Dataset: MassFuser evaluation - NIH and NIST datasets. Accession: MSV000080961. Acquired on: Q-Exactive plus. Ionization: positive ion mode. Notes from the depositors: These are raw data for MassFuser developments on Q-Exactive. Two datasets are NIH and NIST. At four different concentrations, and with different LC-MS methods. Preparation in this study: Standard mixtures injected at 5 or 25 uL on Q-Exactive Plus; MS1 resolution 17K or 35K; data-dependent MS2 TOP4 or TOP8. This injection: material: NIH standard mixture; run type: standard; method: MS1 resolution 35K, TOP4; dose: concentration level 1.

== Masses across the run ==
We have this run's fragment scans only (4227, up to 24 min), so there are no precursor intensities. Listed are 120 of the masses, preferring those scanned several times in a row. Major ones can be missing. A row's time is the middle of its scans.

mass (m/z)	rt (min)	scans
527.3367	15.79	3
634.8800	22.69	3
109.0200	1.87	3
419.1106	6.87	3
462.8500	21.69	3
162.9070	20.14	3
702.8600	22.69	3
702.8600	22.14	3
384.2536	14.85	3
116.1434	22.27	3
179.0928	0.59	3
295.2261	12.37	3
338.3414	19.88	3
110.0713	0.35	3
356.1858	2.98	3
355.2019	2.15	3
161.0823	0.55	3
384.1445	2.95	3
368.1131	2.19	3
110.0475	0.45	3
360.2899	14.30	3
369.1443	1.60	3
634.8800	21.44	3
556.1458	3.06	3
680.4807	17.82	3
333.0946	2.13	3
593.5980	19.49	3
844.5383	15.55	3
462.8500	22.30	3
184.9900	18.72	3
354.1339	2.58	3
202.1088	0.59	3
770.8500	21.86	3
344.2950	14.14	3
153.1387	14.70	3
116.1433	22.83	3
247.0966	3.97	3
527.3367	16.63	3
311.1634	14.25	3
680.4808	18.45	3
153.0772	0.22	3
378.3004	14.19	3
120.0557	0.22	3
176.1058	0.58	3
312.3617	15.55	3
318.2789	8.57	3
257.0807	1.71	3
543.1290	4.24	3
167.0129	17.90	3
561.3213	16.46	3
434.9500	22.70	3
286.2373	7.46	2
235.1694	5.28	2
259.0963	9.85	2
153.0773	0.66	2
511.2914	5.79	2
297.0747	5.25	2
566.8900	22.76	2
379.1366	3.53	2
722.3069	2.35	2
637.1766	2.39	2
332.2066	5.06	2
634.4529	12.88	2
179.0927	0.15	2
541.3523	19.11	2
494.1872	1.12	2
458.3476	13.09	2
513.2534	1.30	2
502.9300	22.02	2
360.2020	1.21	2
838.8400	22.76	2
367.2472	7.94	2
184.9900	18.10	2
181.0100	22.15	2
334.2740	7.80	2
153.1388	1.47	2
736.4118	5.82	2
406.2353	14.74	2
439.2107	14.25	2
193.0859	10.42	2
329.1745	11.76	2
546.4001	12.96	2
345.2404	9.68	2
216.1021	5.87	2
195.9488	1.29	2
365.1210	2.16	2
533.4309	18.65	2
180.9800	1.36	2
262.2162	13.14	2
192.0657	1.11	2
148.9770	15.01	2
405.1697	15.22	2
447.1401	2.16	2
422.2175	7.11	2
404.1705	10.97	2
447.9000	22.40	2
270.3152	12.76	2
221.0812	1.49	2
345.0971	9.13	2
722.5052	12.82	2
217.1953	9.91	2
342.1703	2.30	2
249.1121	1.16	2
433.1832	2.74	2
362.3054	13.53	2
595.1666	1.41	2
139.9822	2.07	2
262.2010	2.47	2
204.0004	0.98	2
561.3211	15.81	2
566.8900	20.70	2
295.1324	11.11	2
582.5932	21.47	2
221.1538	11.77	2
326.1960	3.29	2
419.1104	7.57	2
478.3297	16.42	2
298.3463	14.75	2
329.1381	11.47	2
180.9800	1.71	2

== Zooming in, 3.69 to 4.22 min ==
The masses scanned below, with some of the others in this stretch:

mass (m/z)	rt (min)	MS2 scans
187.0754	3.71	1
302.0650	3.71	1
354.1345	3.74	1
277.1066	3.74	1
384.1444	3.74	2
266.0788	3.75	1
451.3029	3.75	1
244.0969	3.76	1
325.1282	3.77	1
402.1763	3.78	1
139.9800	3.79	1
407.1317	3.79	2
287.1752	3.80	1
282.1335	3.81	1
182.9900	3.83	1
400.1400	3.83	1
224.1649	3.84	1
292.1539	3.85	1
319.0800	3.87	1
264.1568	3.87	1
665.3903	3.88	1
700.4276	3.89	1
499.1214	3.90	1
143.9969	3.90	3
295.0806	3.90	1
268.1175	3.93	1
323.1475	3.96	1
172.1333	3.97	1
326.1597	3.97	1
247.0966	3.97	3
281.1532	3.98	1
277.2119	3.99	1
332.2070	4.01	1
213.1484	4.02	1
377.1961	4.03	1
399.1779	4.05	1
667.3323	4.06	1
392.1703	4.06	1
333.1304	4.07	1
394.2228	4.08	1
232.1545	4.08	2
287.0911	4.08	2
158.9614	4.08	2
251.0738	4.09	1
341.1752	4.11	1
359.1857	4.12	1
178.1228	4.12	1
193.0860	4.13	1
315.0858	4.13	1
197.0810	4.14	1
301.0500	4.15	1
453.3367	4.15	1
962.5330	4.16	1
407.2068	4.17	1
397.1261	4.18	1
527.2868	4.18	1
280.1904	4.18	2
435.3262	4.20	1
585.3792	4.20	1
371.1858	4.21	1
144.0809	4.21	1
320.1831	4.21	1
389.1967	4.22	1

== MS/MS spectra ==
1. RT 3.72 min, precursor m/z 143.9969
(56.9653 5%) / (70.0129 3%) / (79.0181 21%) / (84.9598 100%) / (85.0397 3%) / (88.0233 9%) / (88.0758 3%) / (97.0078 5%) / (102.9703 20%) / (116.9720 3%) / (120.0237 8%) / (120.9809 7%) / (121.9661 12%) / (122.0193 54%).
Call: Likely inorganic or metal-containing ion. A better scan would help confirm this. (p = 0.78)

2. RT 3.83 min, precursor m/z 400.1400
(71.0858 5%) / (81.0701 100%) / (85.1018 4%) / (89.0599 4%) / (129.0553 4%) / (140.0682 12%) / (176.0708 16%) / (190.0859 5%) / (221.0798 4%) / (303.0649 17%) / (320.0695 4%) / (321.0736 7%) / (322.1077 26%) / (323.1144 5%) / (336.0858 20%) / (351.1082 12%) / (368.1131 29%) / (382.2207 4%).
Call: Ranked ion formulas (unconfirmed): C21H22NO7+ 0.62. If right, neutral C21H21NO7, [M+H]+. Assuming C21H22NO7+: assigned ions: 368.1131 C20H18NO6+, 336.0858 C19H14NO5+, 322.1077 C19H16NO4+, 303.0649 C19H11O4+, 190.0859 C11H12NO2+, 176.0708 C10H10NO2+, 89.0599 C4H9O2+, 85.1018 C6H13+, 81.0701 C6H9+, 71.0858 C5H11+. Mass differences fit CH4O to 368.1131.

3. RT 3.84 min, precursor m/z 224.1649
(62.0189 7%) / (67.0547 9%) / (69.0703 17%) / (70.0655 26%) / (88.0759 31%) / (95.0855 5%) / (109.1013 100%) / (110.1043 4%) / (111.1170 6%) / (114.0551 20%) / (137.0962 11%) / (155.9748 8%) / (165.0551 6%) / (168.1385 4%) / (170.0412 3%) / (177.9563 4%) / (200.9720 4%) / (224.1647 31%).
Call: Ion formula C13H22NO2+; adduct and structure open. (p = 0.98).
Annotated peaks: 224.1647 C13H22NO2+ precursor; 168.1385 C10H18NO+ loss of C3H4O; 137.0962 C9H13O+ loss of C4H9NO; 114.0551 C5H8NO2+; 111.1170 C8H15+; 109.1013 C8H13+; 95.0855 C7H11+; 88.0759 C4H10NO+; 70.0655 C4H8N+; 69.0703 C5H9+; 67.0547 C5H7+

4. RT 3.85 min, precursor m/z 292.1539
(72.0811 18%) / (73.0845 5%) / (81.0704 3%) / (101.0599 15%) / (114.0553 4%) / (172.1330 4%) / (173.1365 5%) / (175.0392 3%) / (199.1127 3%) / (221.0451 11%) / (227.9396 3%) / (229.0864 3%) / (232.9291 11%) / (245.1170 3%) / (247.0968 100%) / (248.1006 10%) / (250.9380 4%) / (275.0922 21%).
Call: Best ion formula, uncertain: C16H22NO4+. (p = 0.74).
Annotated peaks: 247.0968 C14H15O4+ loss of C2H7N; 101.0599 C5H9O2+; 72.0811 C4H10N+

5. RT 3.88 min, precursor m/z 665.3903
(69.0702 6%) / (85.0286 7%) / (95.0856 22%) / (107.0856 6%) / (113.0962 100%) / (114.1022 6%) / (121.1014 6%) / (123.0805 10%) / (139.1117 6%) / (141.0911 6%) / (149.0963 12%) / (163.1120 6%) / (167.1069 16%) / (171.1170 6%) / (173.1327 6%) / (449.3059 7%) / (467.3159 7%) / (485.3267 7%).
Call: Ion formula C36H57O11+; adduct and structure open. (p = 1.00). Likely class: Steroids and steroid derivatives.
Annotated peaks: 485.3267 C30H45O5+; 467.3159 C30H43O4+; 173.1327 C13H17+; 171.1170 C13H15+; 167.1069 C10H15O2+; 163.1120 C11H15O+; 149.0963 C10H13O+; 141.0911 C8H13O2+; 139.1117 C9H15O+; 123.0805 C8H11O+; 121.1014 C9H13+; 113.0962 C7H13O+; 107.0856 C8H11+; 95.0856 C7H11+; 85.0286 C4H5O2+; 69.0702 C5H9+

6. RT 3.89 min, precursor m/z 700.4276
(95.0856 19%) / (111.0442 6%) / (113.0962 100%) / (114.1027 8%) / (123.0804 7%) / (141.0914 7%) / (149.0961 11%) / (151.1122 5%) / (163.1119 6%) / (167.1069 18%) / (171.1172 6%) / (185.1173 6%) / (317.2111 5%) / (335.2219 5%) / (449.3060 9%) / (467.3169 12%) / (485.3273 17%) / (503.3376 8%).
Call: Likely formula C36H58O12 ([M+NH4]+, ion C36H62NO12+). (p = 0.99). Likely class: Steroids and steroid derivatives.
Annotated peaks: 503.3376 C30H47O6+; 335.2219 C20H31O4+; 317.2111 C20H29O3+; 185.1173 C10H17O3+; 171.1172 C13H15+; 167.1069 C10H15O2+; 163.1119 C11H15O+; 151.1122 C10H15O+; 149.0961 C10H13O+; 141.0914 C8H13O2+; 123.0804 C8H11O+; 113.0962 C7H13O+; 111.0442 C6H7O2+; 95.0856 C7H11+

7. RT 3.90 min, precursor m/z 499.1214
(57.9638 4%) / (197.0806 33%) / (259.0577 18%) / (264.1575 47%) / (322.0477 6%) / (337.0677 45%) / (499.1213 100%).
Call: Likely formula C23H24O11 ([M+Na]+, ion C23H24NaO11+). (p = 0.97).
Annotated peaks: 499.1213 C23H24NaO11+ precursor; 337.0677 C17H14NaO6+; 259.0577 C12H12NaO5+; 197.0806 C10H13O4+

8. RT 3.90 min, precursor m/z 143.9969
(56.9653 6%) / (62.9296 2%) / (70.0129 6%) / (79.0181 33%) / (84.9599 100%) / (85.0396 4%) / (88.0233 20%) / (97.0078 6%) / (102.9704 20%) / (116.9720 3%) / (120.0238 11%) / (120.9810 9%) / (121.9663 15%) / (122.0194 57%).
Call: Likely inorganic or metal-containing ion. A better scan would help confirm this. (p = 0.78)

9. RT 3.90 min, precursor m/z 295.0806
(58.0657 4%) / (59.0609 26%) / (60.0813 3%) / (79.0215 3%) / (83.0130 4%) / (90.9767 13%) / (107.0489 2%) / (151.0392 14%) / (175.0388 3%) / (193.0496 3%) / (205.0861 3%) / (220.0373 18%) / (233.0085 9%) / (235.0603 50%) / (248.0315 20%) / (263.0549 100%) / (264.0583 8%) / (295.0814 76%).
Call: Ion formula C14H15O7+; adduct and structure open. Possibly formed in the source. (p = 0.93).
Annotated peaks: 295.0814 C14H15O7+ precursor; 263.0549 C13H11O6+ loss of CH4O; 248.0315 C12H8O6+•; 235.0603 C12H11O5+ loss of C2H4O2; 220.0373 C11H8O5+•; 151.0392 C8H7O3+; 83.0130 C4H3O2+

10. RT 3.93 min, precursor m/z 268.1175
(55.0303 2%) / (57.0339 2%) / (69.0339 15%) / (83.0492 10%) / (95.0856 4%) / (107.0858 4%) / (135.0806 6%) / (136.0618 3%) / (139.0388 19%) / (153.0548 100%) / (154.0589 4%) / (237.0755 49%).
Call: Ranked ion formulas (unconfirmed): C13H18NO5+ 0.90. Assuming C13H18NO5+: assigned ions: 237.0755 C12H13O5+, 153.0548 C8H9O3+, 139.0388 C7H7O3+, 135.0806 C9H11O+, 107.0858 C8H11+, 83.0492 C5H7O+, 69.0339 C4H5O+. Mass differences fit CH5N to 237.0755.

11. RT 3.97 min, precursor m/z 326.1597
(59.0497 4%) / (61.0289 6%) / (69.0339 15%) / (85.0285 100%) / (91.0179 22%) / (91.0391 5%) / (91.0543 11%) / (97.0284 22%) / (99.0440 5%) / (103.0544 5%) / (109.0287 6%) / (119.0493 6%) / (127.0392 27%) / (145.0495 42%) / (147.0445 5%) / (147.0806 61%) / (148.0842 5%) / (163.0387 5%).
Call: Likely formula C16H20O6 ([M+NH4]+, ion C16H24NO6+). (p = 0.99).
Possible structures for C16H20O6 [M+NH4]+ (probability): 4,6,8-Decatriynyl beta-glucopyranoside, CC#CC#CC#CCCCOC1OC(CO)C(O)C(O)C1O (46%); none of these (54%)
Annotated peaks: 163.0387 C9H7O3+; 147.0806 C10H11O+; 147.0445 C9H7O2+; 145.0495 C6H9O4+; 127.0392 C6H7O3+; 119.0493 C8H7O+; 109.0287 C6H5O2+; 103.0544 C8H7+; 99.0440 C5H7O2+; 97.0284 C5H5O2+; 91.0543 C7H7+; 91.0391 C3H7O3+; 85.0285 C4H5O2+; 69.0339 C4H5O+; 61.0289 C2H5O2+; 59.0497 C3H7O+

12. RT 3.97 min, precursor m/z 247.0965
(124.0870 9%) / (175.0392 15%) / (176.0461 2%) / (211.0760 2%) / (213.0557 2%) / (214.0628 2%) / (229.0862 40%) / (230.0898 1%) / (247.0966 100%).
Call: [M+H]+ of Marmesin (C14H14O4); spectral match. CC(C)(O)C1Cc2cc3ccc(=O)oc3cc2O1. Compound class: Phenylpropanoids and polyketides / Coumarins and derivatives.
Annotated peaks: 247.0966 C14H15O4+ precursor; 229.0862 C14H13O3+ loss of H2O; 211.0760 C14H11O2+ loss of 2 H2O; 175.0392 C10H7O3+ loss of C4H8O

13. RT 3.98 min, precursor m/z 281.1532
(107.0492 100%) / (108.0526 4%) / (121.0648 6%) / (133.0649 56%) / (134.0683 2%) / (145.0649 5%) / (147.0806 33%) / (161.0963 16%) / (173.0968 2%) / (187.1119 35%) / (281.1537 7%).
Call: Ion formula C19H21O2+; adduct and structure open. (p = 0.98).
Annotated peaks: 281.1537 C19H21O2+ precursor; 187.1119 C13H15O+ loss of C6H6O; 161.0963 C11H13O+; 147.0806 C10H11O+; 145.0649 C10H9O+; 133.0649 C9H9O+; 121.0648 C8H9O+; 107.0492 C7H7O+

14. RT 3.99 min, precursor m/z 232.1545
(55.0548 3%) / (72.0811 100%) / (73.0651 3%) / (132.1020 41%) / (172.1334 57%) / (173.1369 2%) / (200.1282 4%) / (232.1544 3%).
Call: Putatively methyl 2-[(2-hydroxy-3-methylbutanoyl)amino]-3-methylbutanoate [IIN-based: Match] (C11H21NO4, [M+H]+): COC(=O)C(NC(=O)C(O)C(C)C)C(C)C Isomers are not excluded. Belongs to Organic acids and derivatives / Carboxylic acids and derivatives.
Annotated peaks: 232.1544 C11H22NO4+ precursor; 200.1282 C10H18NO3+ loss of CH4O; 172.1334 C9H18NO2+ (*C(NC(=O)C(O)C(C)C)C(C)C); 132.1020 C6H14NO2+ (*NC(C(=O)OC)C(C)C); 73.0651 C4H9O+ (*C(O)C(C)C); 72.0811 C4H10N+ valine immonium; 55.0548 C4H7+

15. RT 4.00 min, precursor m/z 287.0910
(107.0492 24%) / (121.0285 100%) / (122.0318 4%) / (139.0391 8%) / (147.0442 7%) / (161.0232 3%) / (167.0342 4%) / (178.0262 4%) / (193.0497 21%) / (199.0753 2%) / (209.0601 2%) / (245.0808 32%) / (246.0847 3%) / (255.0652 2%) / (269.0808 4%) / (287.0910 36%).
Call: Neutral formula C16H14O5 ([M+H]+); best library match licochalcone B, SMILES c1(C(=O)C=Cc2ccc(O)c(O)c2OC)ccc(O)cc1. Belongs to Phenylpropanoids and polyketides > Linear 1,3-diarylpropanoids.
Annotated peaks: 287.0910 C16H15O5+ precursor; 269.0808 C16H13O4+ loss of H2O; 255.0652 C15H11O4+ loss of CH4O; 245.0808 C14H13O4+ loss of C2H2O; 209.0601 C14H9O2+ loss of C2H6O3; 199.0753 C13H11O2+ loss of C3H4O3; 193.0497 C10H9O4+ (*C(=O)C=Cc1ccc(O)c(O)c1OC); 167.0342 C8H7O4+; 161.0232 C9H5O3+; 147.0442 C9H7O2+ coumaroyl acylium; 139.0391 C7H7O3+ (*c1ccc(O)c(O)c1OC); 121.0285 C7H5O2+ (*C(=O)c1ccc(O)cc1); 107.0492 C7H7O+

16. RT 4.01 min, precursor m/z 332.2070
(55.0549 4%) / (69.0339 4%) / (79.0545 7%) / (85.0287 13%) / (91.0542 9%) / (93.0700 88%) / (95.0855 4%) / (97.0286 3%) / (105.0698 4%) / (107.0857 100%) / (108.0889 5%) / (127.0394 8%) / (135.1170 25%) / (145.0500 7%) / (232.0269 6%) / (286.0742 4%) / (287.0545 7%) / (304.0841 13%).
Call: Likely formula C16H26O6 ([M+NH4]+, ion C16H30NO6+). (p = 0.99).
Possible structures for C16H26O6 [M+NH4]+ (probability): C=CC(C=C(C)COC1OC(CO)C(O)C(O)C1O)C(=C)C (6%); Carveol glucoside, C=C(C)C1CC=C(C)C(OC2OC(CO)C(O)C(O)C2O)C1 (4%); CC(C)=C1CC=C(COC2OC(CO)C(O)C(O)C2O)CC1 (4%); C=CC(=C)CCC=C(C)COC1OC(CO)C(O)C(O)C1O (3%); none of these (83%)
Annotated peaks: 145.0500 C6H9O4+; 135.1170 C10H15+; 127.0394 C6H7O3+; 107.0857 C8H11+; 95.0855 C7H11+; 93.0700 C7H9+; 91.0542 C7H7+; 85.0287 C4H5O2+; 79.0545 C6H7+

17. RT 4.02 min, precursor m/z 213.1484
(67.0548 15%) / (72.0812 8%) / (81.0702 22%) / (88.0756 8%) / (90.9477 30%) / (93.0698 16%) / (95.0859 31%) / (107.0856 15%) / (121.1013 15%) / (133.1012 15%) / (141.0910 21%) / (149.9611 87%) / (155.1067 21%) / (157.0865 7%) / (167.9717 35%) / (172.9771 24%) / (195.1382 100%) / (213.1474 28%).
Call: Ion formula C12H21O3+; adduct and structure open. (p = 1.00).
Annotated peaks: 213.1474 C12H21O3+ precursor; 195.1382 C12H19O2+ loss of H2O; 157.0865 C8H13O3+ loss of C4H8; 155.1067 C9H15O2+ loss of C3H6O; 141.0910 C8H13O2+ loss of C4H8O; 133.1012 C10H13+; 121.1013 C9H13+ loss of C3H8O3; 107.0856 C8H11+; 95.0859 C7H11+; 93.0698 C7H9+; 81.0702 C6H9+; 67.0548 C5H7+

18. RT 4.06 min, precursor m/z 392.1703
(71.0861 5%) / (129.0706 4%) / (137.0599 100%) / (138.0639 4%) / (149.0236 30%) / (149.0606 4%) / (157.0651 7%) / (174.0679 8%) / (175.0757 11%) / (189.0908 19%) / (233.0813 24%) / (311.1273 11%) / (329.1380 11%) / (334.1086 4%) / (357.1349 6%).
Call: Tentative: Nortrachelogenin (C20H22O7, [M+NH4]+), COc1cc(CC2COC(=O)C2(O)Cc2ccc(O)c(OC)c2)ccc1O, or a close isomer. Class: Furanoid lignans.
Annotated peaks: 357.1349 C20H21O6+ loss of H2O + NH3; 329.1380 C19H21O5+ loss of CH5NO2; 311.1273 C19H19O4+; 233.0813 C13H13O4+; 189.0908 C12H13O2+; 175.0757 C11H11O2+; 157.0651 C11H9O+; 149.0606 C9H9O2+; 137.0599 C8H9O2+; 129.0706 C10H9+

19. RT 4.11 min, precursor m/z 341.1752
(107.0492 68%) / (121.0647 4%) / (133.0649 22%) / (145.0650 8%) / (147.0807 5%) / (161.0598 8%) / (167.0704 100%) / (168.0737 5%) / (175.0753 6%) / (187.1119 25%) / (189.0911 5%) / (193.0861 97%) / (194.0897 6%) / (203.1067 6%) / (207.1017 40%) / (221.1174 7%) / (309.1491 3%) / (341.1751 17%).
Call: Ion formula C21H25O4+; adduct and structure open. (p = 0.99).
Annotated peaks: 341.1751 C21H25O4+ precursor; 221.1174 C13H17O3+; 207.1017 C12H15O3+; 203.1067 C13H15O2+; 193.0861 C11H13O3+; 189.0911 C12H13O2+; 187.1119 C13H15O+; 175.0753 C11H11O2+; 167.0704 C9H11O3+; 161.0598 C10H9O2+; 147.0807 C10H11O+; 145.0650 C10H9O+; 133.0649 C9H9O+; 107.0492 C7H7O+

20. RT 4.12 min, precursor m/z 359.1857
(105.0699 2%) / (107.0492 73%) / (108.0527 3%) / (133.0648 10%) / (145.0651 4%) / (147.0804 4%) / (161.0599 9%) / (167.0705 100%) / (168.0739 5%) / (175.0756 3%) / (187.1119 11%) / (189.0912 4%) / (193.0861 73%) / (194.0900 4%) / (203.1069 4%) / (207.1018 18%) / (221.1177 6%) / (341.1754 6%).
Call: [M+H-H2O]+ of C21H28O6; best candidate, uncertain: Diarylcomosol III, COc1cc(CCC(O)CC(O)CCc2ccc(O)cc2)cc(OC)c1O. (p = 0.68). Likely class: Diarylheptanoids.
Possible structures for C21H28O6 [M+H-H2O]+ (probability): Diarylcomosol III, COc1cc(CCC(O)CC(O)CCc2ccc(O)cc2)cc(OC)c1O (68%); none of these (32%)
Annotated peaks: 341.1754 C21H25O4+ loss of H2O; 221.1177 C13H17O3+; 207.1018 C12H15O3+; 203.1069 C13H15O2+; 193.0861 C11H13O3+; 187.1119 C13H15O+; 167.0705 C9H11O3+; 161.0599 C10H9O2+; 145.0651 C10H9O+; 133.0648 C9H9O+; 107.0492 C7H7O+

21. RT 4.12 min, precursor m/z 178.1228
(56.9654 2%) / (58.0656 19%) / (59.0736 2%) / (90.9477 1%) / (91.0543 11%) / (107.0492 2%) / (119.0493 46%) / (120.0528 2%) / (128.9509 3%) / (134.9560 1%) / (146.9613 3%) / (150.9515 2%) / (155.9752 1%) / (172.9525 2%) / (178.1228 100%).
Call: Ion formula C11H16NO+; adduct and structure open. (p = 1.00).
Possible structures for C11H16NO [M]+ (probability): (3-formylphenyl)methyl-trimethylazanium, C[N+](C)(C)Cc1cccc(C=O)c1 (34%); (2-formylphenyl)methyl-trimethylazanium, C[N+](C)(C)Cc1ccccc1C=O (27%); trimethyl(phenacyl)azanium, C[N+](C)(C)CC(=O)c1ccccc1 (16%); (4-formylphenyl)methyl-trimethylazanium, C[N+](C)(C)Cc1ccc(C=O)cc1 (4%); none of these (19%)
Annotated peaks: 178.1228 C11H16NO+ precursor; 119.0493 C8H7O+ loss of C3H9N; 107.0492 C7H7O+ loss of C4H9N; 91.0543 C7H7+ loss of C4H9NO; 58.0656 C3H8N+

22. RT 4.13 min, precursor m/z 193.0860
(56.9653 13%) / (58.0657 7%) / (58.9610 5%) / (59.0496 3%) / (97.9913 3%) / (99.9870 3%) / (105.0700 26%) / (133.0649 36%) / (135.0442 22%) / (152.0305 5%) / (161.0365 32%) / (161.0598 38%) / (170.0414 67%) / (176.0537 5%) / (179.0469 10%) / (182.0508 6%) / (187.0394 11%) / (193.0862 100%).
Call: Ion formula C11H13O3+; adduct and structure open. Possibly formed in the source.

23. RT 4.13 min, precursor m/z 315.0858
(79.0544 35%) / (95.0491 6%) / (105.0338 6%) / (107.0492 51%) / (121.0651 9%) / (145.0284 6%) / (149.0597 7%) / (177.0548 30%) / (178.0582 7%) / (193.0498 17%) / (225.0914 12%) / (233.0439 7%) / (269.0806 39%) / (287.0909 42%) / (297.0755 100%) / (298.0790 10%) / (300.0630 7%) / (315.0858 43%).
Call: Ion formula C17H15O6+; adduct and structure open. (p = 1.00).
Annotated peaks: 315.0858 C17H15O6+ precursor; 297.0755 C17H13O5+ loss of H2O; 287.0909 C16H15O5+ loss of CO; 269.0806 C16H13O4+ loss of CH2O2; 233.0439 C12H9O5+ loss of C5H6O; 225.0914 C15H13O2+ loss of C2H2O4; 193.0498 C10H9O4+; 177.0548 C10H9O3+; 149.0597 C9H9O2+; 145.0284 C9H5O2+; 121.0651 C8H9O+; 107.0492 C7H7O+; 105.0338 C7H5O+; 95.0491 C6H7O+; 79.0544 C6H7+

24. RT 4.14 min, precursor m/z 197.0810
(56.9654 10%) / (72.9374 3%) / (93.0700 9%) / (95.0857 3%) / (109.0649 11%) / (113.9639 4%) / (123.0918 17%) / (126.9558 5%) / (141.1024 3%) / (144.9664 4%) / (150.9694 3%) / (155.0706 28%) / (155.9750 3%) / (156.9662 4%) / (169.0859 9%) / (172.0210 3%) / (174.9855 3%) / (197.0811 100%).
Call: Ion formula C10H13O4+; adduct and structure open.

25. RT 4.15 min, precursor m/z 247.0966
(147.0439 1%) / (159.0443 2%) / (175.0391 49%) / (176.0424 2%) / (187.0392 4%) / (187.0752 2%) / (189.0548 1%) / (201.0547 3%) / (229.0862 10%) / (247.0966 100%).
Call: Likely formula C14H14O4 ([M+H]+, ion C14H15O4+). (p = 0.99). Likely class: Coumarins and derivatives.
Possible structures for C14H14O4 [M+H]+ (probability): CC1(C)Oc2ccc3ccc(=O)oc3c2CC1O (28%); columbianetin, CC(C)(O)C1Cc2c(ccc3ccc(=O)oc23)O1 (14%); CC1(CO)CCc2c(ccc3ccc(=O)oc23)O1 (11%); CC(CO)C1Cc2c(ccc3ccc(=O)oc23)O1 (in silico) (8%); CC1(C)OC1Cc1c(O)ccc2ccc(=O)oc12 (3%); none of these (36%)
Annotated peaks: 247.0966 C14H15O4+ precursor; 229.0862 C14H13O3+ loss of H2O; 201.0547 C12H9O3+ loss of C2H6O; 187.0392 C11H7O3+ loss of C3H8O; 175.0391 C10H7O3+ loss of C4H8O; 159.0443 C10H7O2+ loss of C4H8O2

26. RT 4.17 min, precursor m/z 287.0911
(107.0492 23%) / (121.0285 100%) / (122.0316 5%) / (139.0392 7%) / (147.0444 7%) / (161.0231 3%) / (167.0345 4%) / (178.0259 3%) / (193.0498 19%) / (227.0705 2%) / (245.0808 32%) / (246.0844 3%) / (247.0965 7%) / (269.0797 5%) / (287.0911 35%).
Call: Putatively licochalcone B (C16H14O5, [M+H]+): COc1c(C=CC(=O)c2ccc(O)cc2)ccc(O)c1O. Compound class: Phenylpropanoids and polyketides / Linear 1,3-diarylpropanoids.
Annotated peaks: 287.0911 C16H15O5+ precursor; 245.0808 C14H13O4+ loss of C2H2O; 227.0705 C14H11O3+ loss of C2H4O2; 193.0498 C10H9O4+ (*C(=O)C=Cc1ccc(O)c(O)c1OC); 167.0345 C8H7O4+; 161.0231 C9H5O3+; 147.0444 C9H7O2+ coumaroyl acylium; 139.0392 C7H7O3+ (*c1ccc(O)c(O)c1OC); 121.0285 C7H5O2+ (*C(=O)c1ccc(O)cc1); 107.0492 C7H7O+

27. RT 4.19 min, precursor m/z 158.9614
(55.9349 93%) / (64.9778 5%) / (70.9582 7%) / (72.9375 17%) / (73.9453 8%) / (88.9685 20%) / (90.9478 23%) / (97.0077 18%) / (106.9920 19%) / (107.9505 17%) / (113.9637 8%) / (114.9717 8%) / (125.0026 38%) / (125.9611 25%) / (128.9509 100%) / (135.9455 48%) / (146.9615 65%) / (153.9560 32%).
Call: Likely salt cluster ion. (p = 0.80)

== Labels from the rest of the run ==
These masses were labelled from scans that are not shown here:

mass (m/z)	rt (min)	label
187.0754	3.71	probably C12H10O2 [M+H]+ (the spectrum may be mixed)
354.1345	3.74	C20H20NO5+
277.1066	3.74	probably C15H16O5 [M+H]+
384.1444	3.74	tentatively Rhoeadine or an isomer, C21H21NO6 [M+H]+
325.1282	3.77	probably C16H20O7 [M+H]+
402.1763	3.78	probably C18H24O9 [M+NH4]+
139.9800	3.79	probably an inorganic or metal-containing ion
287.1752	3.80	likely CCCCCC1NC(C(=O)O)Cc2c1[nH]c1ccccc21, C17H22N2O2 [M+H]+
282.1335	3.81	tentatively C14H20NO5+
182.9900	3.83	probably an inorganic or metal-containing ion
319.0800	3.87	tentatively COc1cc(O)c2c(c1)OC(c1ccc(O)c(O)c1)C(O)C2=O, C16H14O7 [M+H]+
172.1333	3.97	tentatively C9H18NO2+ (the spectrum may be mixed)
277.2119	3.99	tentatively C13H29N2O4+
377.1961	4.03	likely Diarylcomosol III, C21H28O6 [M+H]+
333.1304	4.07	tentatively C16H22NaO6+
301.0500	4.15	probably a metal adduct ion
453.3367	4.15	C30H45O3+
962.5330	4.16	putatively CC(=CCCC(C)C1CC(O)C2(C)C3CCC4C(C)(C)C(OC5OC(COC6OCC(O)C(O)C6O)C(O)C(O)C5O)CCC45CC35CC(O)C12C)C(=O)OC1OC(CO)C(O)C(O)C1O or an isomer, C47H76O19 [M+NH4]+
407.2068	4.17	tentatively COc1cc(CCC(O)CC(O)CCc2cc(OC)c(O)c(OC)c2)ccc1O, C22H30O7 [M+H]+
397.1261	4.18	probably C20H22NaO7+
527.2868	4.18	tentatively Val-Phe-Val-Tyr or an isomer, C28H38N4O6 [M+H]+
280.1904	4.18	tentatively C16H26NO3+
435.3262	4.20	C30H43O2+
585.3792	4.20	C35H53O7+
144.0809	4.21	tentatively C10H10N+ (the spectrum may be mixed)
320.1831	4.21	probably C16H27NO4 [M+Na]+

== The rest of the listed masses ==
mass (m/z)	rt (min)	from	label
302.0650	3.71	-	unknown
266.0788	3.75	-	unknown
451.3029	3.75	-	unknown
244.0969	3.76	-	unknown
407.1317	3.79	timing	probably [M+Na]+ of the molecule that gives 402.1763 (C18H24O9)
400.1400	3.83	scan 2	unknown
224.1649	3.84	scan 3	C13H22NO2+
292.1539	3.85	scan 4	tentatively C16H22NO4+
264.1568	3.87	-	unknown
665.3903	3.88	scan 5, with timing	probably [M+H-H2O]+ of the molecule that gives 700.4276 (C36H58O12)
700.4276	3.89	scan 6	probably C36H58O12 [M+NH4]+
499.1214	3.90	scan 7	probably C23H24O11 [M+Na]+
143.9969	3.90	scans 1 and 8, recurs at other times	probably an inorganic or metal-containing ion (perhaps background, or a peak's tail)
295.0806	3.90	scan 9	probably C14H15O7+
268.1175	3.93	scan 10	unknown
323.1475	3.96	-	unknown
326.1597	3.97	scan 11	probably C16H20O6 [M+NH4]+
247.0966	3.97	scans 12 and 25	putatively Marmesin, C14H14O4 [M+H]+
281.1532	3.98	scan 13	C19H21O2+
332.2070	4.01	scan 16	probably C16H26O6 [M+NH4]+
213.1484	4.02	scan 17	C12H21O3+
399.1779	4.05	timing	probably [M+Na]+ of the molecule that gives 377.1961 (likely Diarylcomosol III)
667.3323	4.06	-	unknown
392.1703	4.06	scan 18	tentatively Nortrachelogenin or an isomer, C20H22O7 [M+NH4]+
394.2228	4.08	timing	probably [M+NH4]+ of the molecule that gives 377.1961 (likely Diarylcomosol III)
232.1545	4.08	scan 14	putatively methyl 2-[(2-hydroxy-3-methylbutanoyl)amino]-3-methylbutanoate [IIN-based: Match], C11H21NO4 [M+H]+
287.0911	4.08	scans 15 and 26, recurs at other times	putatively licochalcone B, C16H14O5 [M+H]+ (perhaps background, or a peak's tail)
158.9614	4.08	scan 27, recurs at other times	probably a salt cluster ion (perhaps background, or a peak's tail)
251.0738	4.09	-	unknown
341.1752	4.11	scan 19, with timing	probably [M+H-2H2O]+ of the molecule that gives 377.1961 (likely Diarylcomosol III)
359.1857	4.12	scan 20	tentatively Diarylcomosol III, C21H28O6 [M+H-H2O]+
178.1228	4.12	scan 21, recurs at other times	C11H16NO+ (perhaps background, or a peak's tail)
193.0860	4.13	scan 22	probably C11H13O3+
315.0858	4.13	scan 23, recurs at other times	C17H15O6+ (perhaps background, or a peak's tail)
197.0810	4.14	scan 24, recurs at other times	probably C10H13O4+ (perhaps background, or a peak's tail)
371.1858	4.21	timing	probably [M+H-2H2O]+ of the molecule that gives 407.2068 (C22H30O7)
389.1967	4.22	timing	probably [M+H-H2O]+ of the molecule that gives 407.2068 (C22H30O7)

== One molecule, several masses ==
- At 3.78 min, 2 masses probably come from one molecule, C18H24O9: 402.1763 [M+NH4]+ and 407.1317 [M+Na]+.
- At 3.89 min, 2 masses probably come from one molecule, C36H58O12: 700.4276 [M+NH4]+ and 665.3903 [M+H-H2O]+.
- At 4.03 min, 4 masses probably come from one molecule, likely Diarylcomosol III (C21H28O6): 377.1961 [M+H]+, 399.1779 [M+Na]+, 394.2228 [M+NH4]+ and 341.1752 [M+H-2H2O]+.
- At 4.17 min, 3 masses probably come from one molecule, tentatively COc1cc(CCC(O)CC(O)CCc2cc(OC)c(O)c(OC)c2)ccc1O (C22H30O7): 407.2068 [M+H]+, 389.1967 [M+H-H2O]+ and 371.1858 [M+H-2H2O]+.